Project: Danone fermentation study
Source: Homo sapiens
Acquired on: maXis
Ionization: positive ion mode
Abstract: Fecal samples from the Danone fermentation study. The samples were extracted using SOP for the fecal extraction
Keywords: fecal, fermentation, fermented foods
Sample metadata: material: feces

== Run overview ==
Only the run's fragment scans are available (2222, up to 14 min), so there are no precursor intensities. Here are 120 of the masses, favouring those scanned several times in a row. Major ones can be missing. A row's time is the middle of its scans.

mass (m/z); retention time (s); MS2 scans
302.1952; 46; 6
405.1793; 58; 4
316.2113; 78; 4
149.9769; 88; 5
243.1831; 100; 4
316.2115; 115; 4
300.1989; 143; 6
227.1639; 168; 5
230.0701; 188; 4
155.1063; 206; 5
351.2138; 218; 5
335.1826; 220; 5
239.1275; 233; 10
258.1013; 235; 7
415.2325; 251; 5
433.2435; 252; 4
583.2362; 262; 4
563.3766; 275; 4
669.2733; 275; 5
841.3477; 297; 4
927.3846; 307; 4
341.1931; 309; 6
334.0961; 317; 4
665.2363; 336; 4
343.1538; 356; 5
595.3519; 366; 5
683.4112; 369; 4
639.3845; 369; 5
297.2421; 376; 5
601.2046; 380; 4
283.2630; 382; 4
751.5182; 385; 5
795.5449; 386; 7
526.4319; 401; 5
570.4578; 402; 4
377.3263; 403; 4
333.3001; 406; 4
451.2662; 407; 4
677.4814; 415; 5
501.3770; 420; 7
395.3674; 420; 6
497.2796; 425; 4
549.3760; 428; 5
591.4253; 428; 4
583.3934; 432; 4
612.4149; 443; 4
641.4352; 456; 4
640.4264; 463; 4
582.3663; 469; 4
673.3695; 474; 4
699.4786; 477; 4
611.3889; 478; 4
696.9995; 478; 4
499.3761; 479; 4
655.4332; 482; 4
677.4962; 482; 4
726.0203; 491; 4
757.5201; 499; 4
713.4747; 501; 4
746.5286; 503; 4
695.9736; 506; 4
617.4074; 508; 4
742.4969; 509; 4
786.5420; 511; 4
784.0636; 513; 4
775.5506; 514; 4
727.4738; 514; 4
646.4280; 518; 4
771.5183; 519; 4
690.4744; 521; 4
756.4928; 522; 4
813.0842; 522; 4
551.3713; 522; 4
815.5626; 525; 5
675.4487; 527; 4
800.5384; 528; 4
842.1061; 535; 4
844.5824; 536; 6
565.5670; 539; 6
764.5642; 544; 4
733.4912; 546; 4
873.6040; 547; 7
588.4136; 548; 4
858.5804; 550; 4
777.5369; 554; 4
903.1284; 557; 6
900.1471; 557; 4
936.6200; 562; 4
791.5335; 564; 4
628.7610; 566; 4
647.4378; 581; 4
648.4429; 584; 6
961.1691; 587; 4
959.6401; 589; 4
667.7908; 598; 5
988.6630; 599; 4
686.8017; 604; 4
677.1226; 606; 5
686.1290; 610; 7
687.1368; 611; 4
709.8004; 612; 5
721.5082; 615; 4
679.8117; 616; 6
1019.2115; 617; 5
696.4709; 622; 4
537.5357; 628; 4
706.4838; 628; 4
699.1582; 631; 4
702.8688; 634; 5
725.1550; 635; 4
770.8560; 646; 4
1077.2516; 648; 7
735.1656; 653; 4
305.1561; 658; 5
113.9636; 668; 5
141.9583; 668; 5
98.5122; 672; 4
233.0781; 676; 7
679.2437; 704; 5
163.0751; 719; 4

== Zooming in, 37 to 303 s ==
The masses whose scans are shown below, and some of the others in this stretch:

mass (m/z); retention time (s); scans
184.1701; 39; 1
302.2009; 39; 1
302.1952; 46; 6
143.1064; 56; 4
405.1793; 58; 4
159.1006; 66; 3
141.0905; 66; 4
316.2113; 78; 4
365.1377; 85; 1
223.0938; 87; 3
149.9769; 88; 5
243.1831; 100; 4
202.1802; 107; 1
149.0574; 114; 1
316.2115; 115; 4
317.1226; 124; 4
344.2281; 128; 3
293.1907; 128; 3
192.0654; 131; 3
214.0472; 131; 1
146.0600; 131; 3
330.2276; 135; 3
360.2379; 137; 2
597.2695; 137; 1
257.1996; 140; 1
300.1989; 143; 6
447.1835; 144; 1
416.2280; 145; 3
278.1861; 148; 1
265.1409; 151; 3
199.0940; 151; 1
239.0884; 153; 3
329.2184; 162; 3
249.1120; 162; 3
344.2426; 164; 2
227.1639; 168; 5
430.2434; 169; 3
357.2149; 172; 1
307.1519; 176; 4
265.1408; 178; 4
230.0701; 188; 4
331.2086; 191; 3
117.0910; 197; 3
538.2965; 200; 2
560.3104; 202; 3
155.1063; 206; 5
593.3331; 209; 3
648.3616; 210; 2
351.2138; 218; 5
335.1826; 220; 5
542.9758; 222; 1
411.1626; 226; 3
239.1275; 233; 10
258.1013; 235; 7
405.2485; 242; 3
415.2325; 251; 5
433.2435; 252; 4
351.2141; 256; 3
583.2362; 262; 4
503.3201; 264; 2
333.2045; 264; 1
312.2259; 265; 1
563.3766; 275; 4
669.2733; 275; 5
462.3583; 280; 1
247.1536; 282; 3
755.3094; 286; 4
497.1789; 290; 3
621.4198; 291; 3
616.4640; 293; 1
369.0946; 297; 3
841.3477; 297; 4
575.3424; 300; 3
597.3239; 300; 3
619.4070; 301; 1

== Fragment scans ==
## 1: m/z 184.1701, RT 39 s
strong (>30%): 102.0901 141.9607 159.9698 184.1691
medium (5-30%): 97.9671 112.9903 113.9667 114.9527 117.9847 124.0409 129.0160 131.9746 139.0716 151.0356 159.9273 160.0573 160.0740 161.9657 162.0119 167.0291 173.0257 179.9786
Tentative composition C11H22NO+. A better scan would help confirm this. Some main peaks are unassigned, so the spectrum may be mixed.

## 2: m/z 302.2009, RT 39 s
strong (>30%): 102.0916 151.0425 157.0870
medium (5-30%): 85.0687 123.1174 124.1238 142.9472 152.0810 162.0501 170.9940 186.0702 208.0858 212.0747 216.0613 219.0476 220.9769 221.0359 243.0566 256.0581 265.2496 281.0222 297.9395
Fragments with one fitting formula: 123.1174 C9H15+, 102.0916 C5H12NO+.

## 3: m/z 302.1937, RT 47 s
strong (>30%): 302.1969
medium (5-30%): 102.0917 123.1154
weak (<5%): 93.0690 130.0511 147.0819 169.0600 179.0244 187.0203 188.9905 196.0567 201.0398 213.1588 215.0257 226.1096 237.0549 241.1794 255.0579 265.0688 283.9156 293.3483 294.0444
Fragments with one fitting formula: 102.0917 C5H12NO+, 93.0690 C7H9+.

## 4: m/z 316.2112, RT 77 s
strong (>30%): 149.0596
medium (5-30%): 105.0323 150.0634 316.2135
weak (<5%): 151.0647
Tentative formulas, best first: C16H30NO5+ 0.09.

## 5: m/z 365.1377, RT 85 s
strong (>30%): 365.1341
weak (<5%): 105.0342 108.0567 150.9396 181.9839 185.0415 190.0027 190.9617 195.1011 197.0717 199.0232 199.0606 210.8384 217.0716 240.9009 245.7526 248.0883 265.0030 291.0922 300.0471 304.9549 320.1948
Tentative composition C20H22NaO5+. Another ion of the same compound would help confirm this.

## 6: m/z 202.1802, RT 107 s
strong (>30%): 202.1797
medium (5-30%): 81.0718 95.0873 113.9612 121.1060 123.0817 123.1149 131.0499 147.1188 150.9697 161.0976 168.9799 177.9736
Tentative composition C11H24NO2+.

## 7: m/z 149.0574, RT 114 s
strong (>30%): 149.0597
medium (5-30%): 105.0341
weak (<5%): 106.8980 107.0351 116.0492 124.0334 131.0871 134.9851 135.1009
Unknown.

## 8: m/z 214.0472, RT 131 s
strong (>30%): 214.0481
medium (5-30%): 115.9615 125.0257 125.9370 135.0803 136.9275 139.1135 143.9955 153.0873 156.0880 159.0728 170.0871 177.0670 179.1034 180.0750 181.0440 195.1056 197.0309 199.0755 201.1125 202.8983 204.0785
Ion formula C10H9NNaO3+; adduct and structure open. Another ion of the same compound would help confirm this.

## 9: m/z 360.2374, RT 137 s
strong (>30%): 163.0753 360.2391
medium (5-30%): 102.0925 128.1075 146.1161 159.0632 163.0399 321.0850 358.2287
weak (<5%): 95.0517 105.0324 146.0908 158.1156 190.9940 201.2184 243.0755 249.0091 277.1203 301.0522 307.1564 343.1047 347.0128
Fragments with one fitting formula: 128.1075 C7H14NO+.

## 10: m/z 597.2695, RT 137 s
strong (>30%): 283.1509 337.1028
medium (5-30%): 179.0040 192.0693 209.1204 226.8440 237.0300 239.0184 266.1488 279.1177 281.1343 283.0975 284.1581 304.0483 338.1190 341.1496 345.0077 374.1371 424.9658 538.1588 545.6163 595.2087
Tentative formulas, best first: C27H42N4O9P+ 0.16.

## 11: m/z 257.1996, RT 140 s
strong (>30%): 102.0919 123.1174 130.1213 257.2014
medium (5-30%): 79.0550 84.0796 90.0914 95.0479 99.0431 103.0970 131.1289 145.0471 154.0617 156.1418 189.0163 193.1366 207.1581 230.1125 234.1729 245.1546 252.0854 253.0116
Fragments with one fitting formula: 123.1174 C9H15+, 102.0919 C5H12NO+, 79.0550 C6H7+.

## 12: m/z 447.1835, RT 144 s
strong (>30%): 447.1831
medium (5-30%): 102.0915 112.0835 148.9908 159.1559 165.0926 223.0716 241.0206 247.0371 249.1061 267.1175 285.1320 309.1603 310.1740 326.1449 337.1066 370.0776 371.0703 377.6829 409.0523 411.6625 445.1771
Neutral losses: C6H10O5 to 285.1320. Fragments with one fitting formula: 102.0915 C5H12NO+.

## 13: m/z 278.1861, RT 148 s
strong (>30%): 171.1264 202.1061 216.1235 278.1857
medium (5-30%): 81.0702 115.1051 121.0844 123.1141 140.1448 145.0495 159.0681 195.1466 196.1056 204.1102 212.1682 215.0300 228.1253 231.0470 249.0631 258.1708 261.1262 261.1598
Neutral losses: NH3 to 261.1598. Fragments with one fitting formula: 81.0702 C6H9+.

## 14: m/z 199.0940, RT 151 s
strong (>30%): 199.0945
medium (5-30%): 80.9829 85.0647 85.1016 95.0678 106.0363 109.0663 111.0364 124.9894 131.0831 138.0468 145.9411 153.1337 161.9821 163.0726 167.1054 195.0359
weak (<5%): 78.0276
Neutral losses: 2 H2O to 163.0726. Fragments with one fitting formula: 85.1016 C6H13+.

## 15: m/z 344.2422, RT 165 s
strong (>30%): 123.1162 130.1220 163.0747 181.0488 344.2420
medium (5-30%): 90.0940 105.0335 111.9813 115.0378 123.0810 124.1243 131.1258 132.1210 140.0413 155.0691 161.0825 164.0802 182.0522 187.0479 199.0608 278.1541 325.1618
Tentative composition C18H34NO5+. The call may need more than this one scan.
Annotated peaks: 105.0335 C7H5O+; 115.0378 C5H7O3+; 123.0810 C8H11O+; 123.1162 C9H15+; 155.0691 C8H11O3+; 163.0747 C10H11O2+; 181.0488 C9H9O4+; 344.2420 C18H34NO5+ (precursor)

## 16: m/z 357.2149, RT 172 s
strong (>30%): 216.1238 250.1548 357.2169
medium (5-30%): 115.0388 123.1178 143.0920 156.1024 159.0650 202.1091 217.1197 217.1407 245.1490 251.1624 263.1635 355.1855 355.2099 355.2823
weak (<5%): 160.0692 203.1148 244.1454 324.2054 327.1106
Fragments with one fitting formula: 156.1024 C8H14NO2+, 143.0920 C5H11N4O+, 115.0388 C5H7O3+.

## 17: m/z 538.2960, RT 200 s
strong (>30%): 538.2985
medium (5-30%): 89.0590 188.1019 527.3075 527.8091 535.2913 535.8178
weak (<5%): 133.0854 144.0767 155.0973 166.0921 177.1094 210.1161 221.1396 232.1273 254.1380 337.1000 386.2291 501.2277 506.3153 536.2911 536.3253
Tentative composition C26H45NNaO9+. Another ion of the same compound would help confirm this.

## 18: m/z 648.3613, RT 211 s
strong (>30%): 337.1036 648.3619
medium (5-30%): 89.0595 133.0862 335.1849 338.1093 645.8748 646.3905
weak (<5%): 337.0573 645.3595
Fragments with one fitting formula: 133.0862 C6H13O3+, 89.0595 C4H9O2+.

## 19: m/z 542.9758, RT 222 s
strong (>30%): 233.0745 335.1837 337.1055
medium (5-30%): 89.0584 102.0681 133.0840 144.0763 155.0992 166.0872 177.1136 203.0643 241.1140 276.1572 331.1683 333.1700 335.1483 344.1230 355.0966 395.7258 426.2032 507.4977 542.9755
Fragments with one fitting formula: 144.0763 C5H10N3O2+.

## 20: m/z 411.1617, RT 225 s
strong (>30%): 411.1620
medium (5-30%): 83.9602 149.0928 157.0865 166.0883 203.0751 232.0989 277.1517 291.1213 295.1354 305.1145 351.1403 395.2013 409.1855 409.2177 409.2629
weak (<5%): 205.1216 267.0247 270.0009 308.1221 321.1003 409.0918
Tentative composition C18H28NaO9+. A better scan would help confirm this.

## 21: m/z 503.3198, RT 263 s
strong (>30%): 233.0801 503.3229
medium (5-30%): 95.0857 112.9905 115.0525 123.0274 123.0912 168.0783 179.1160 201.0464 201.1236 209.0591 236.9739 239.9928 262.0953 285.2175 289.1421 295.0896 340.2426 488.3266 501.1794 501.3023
Fragments with one fitting formula: 123.0912 C7H11N2+, 95.0857 C7H11+.

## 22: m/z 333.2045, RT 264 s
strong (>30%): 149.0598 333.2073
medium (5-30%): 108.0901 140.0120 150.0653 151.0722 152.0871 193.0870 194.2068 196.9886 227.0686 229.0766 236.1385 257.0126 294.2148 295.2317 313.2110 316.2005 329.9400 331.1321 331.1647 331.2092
Ion formula C20H29O4+; adduct and structure open. A better scan would help confirm this.
Annotated peaks: 149.0598 C9H9O2+; 333.2073 C20H29O4+ (precursor)

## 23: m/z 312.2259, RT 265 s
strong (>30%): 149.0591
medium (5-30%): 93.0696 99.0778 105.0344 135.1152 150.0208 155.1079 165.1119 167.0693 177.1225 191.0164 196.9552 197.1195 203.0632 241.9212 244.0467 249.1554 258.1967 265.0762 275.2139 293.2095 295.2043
Fragments with one fitting formula: 93.0696 C7H9+.

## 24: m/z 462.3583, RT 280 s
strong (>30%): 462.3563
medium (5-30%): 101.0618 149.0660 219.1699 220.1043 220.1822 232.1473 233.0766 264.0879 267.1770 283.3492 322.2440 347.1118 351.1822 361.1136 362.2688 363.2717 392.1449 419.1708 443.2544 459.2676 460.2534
Tentative composition C28H48NO4+.

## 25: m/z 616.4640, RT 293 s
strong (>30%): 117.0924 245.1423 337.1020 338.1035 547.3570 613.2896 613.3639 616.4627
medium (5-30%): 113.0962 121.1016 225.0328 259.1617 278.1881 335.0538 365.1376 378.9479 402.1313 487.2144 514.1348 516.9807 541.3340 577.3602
Tentative composition C30H66NO11+. Another ion of the same compound would help confirm this.

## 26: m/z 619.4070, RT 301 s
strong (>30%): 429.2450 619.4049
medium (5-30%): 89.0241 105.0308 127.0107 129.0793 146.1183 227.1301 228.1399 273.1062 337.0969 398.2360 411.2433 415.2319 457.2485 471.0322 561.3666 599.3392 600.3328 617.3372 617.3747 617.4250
Fragments with one fitting formula: 146.1183 C7H16NO2+, 89.0241 C3H5O3+.

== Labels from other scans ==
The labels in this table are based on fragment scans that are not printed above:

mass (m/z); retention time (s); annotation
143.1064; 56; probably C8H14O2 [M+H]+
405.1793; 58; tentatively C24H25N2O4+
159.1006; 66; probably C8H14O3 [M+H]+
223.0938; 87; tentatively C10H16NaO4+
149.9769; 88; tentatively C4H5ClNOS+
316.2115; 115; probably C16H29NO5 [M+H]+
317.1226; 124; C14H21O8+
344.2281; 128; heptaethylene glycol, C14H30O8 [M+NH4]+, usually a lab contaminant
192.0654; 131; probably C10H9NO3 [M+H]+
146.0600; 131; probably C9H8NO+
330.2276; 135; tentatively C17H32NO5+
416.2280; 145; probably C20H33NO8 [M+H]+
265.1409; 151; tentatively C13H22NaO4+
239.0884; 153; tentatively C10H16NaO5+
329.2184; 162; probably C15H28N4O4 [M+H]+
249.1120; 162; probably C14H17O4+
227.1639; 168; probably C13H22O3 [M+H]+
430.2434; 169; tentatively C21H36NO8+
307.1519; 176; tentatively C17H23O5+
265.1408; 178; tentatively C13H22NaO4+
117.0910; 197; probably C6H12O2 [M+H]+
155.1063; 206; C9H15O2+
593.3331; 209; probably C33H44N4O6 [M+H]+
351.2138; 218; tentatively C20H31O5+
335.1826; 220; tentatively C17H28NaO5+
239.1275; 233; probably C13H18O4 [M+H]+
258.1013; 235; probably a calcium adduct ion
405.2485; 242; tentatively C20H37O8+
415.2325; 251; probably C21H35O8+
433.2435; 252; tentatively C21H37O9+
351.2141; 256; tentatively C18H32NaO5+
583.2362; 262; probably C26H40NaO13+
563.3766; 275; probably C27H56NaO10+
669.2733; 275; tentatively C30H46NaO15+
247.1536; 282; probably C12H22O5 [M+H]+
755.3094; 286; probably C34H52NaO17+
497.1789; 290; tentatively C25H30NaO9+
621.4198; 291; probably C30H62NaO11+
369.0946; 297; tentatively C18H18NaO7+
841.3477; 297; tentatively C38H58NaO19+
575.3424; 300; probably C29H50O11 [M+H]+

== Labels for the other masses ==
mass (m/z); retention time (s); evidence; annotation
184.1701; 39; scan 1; tentatively C11H22NO+ (the spectrum may be mixed)
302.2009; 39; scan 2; unlabelled
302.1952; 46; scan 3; unlabelled
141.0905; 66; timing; probably [M+H-H2O]+ of the molecule that gives 159.1006 (C8H14O3)
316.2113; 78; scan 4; unlabelled
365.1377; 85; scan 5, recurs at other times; tentatively C20H22NaO5+ (perhaps background, or a peak's tail)
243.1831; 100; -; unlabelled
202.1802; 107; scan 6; tentatively C11H24NO2+
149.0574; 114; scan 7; unlabelled
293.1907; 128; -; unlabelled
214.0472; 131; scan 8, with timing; probably [M+Na]+ of the molecule that gives 192.0654 (C10H9NO3)
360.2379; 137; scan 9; unlabelled
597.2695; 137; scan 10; unlabelled
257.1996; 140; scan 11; unlabelled
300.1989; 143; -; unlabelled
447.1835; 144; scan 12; unlabelled
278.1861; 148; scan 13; unlabelled
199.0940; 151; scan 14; unlabelled
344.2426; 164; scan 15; tentatively C18H34NO5+
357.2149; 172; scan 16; unlabelled
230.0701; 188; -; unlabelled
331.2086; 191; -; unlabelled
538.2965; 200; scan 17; tentatively C26H45NNaO9+, in a PEG-type series, so probably a contaminant
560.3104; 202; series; probably a PEG-type polymer or detergent, in a series 44.026 Da apart in neutral mass
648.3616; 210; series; probably a PEG-type polymer or detergent, in a series 44.026 Da apart in neutral mass
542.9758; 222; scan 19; unlabelled
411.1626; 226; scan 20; tentatively C18H28NaO9+
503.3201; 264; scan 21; unlabelled
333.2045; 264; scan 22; probably C20H29O4+
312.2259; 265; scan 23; unlabelled
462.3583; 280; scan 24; tentatively C28H48NO4+
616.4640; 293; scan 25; tentatively C30H66NO11+
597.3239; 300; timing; probably [M+Na]+ of the molecule that gives 575.3424 (C29H50O11)
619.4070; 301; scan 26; unlabelled

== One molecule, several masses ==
- At 66 s, 2 masses probably come from one molecule, C8H14O3: 159.1006 [M+H]+ and 141.0905 [M+H-H2O]+.
- At 131 s, 2 masses probably come from one molecule, C10H9NO3: 192.0654 [M+H]+ and 214.0472 [M+Na]+.
- At 300 s, 2 masses probably come from one molecule, C29H50O11: 575.3424 [M+H]+ and 597.3239 [M+Na]+.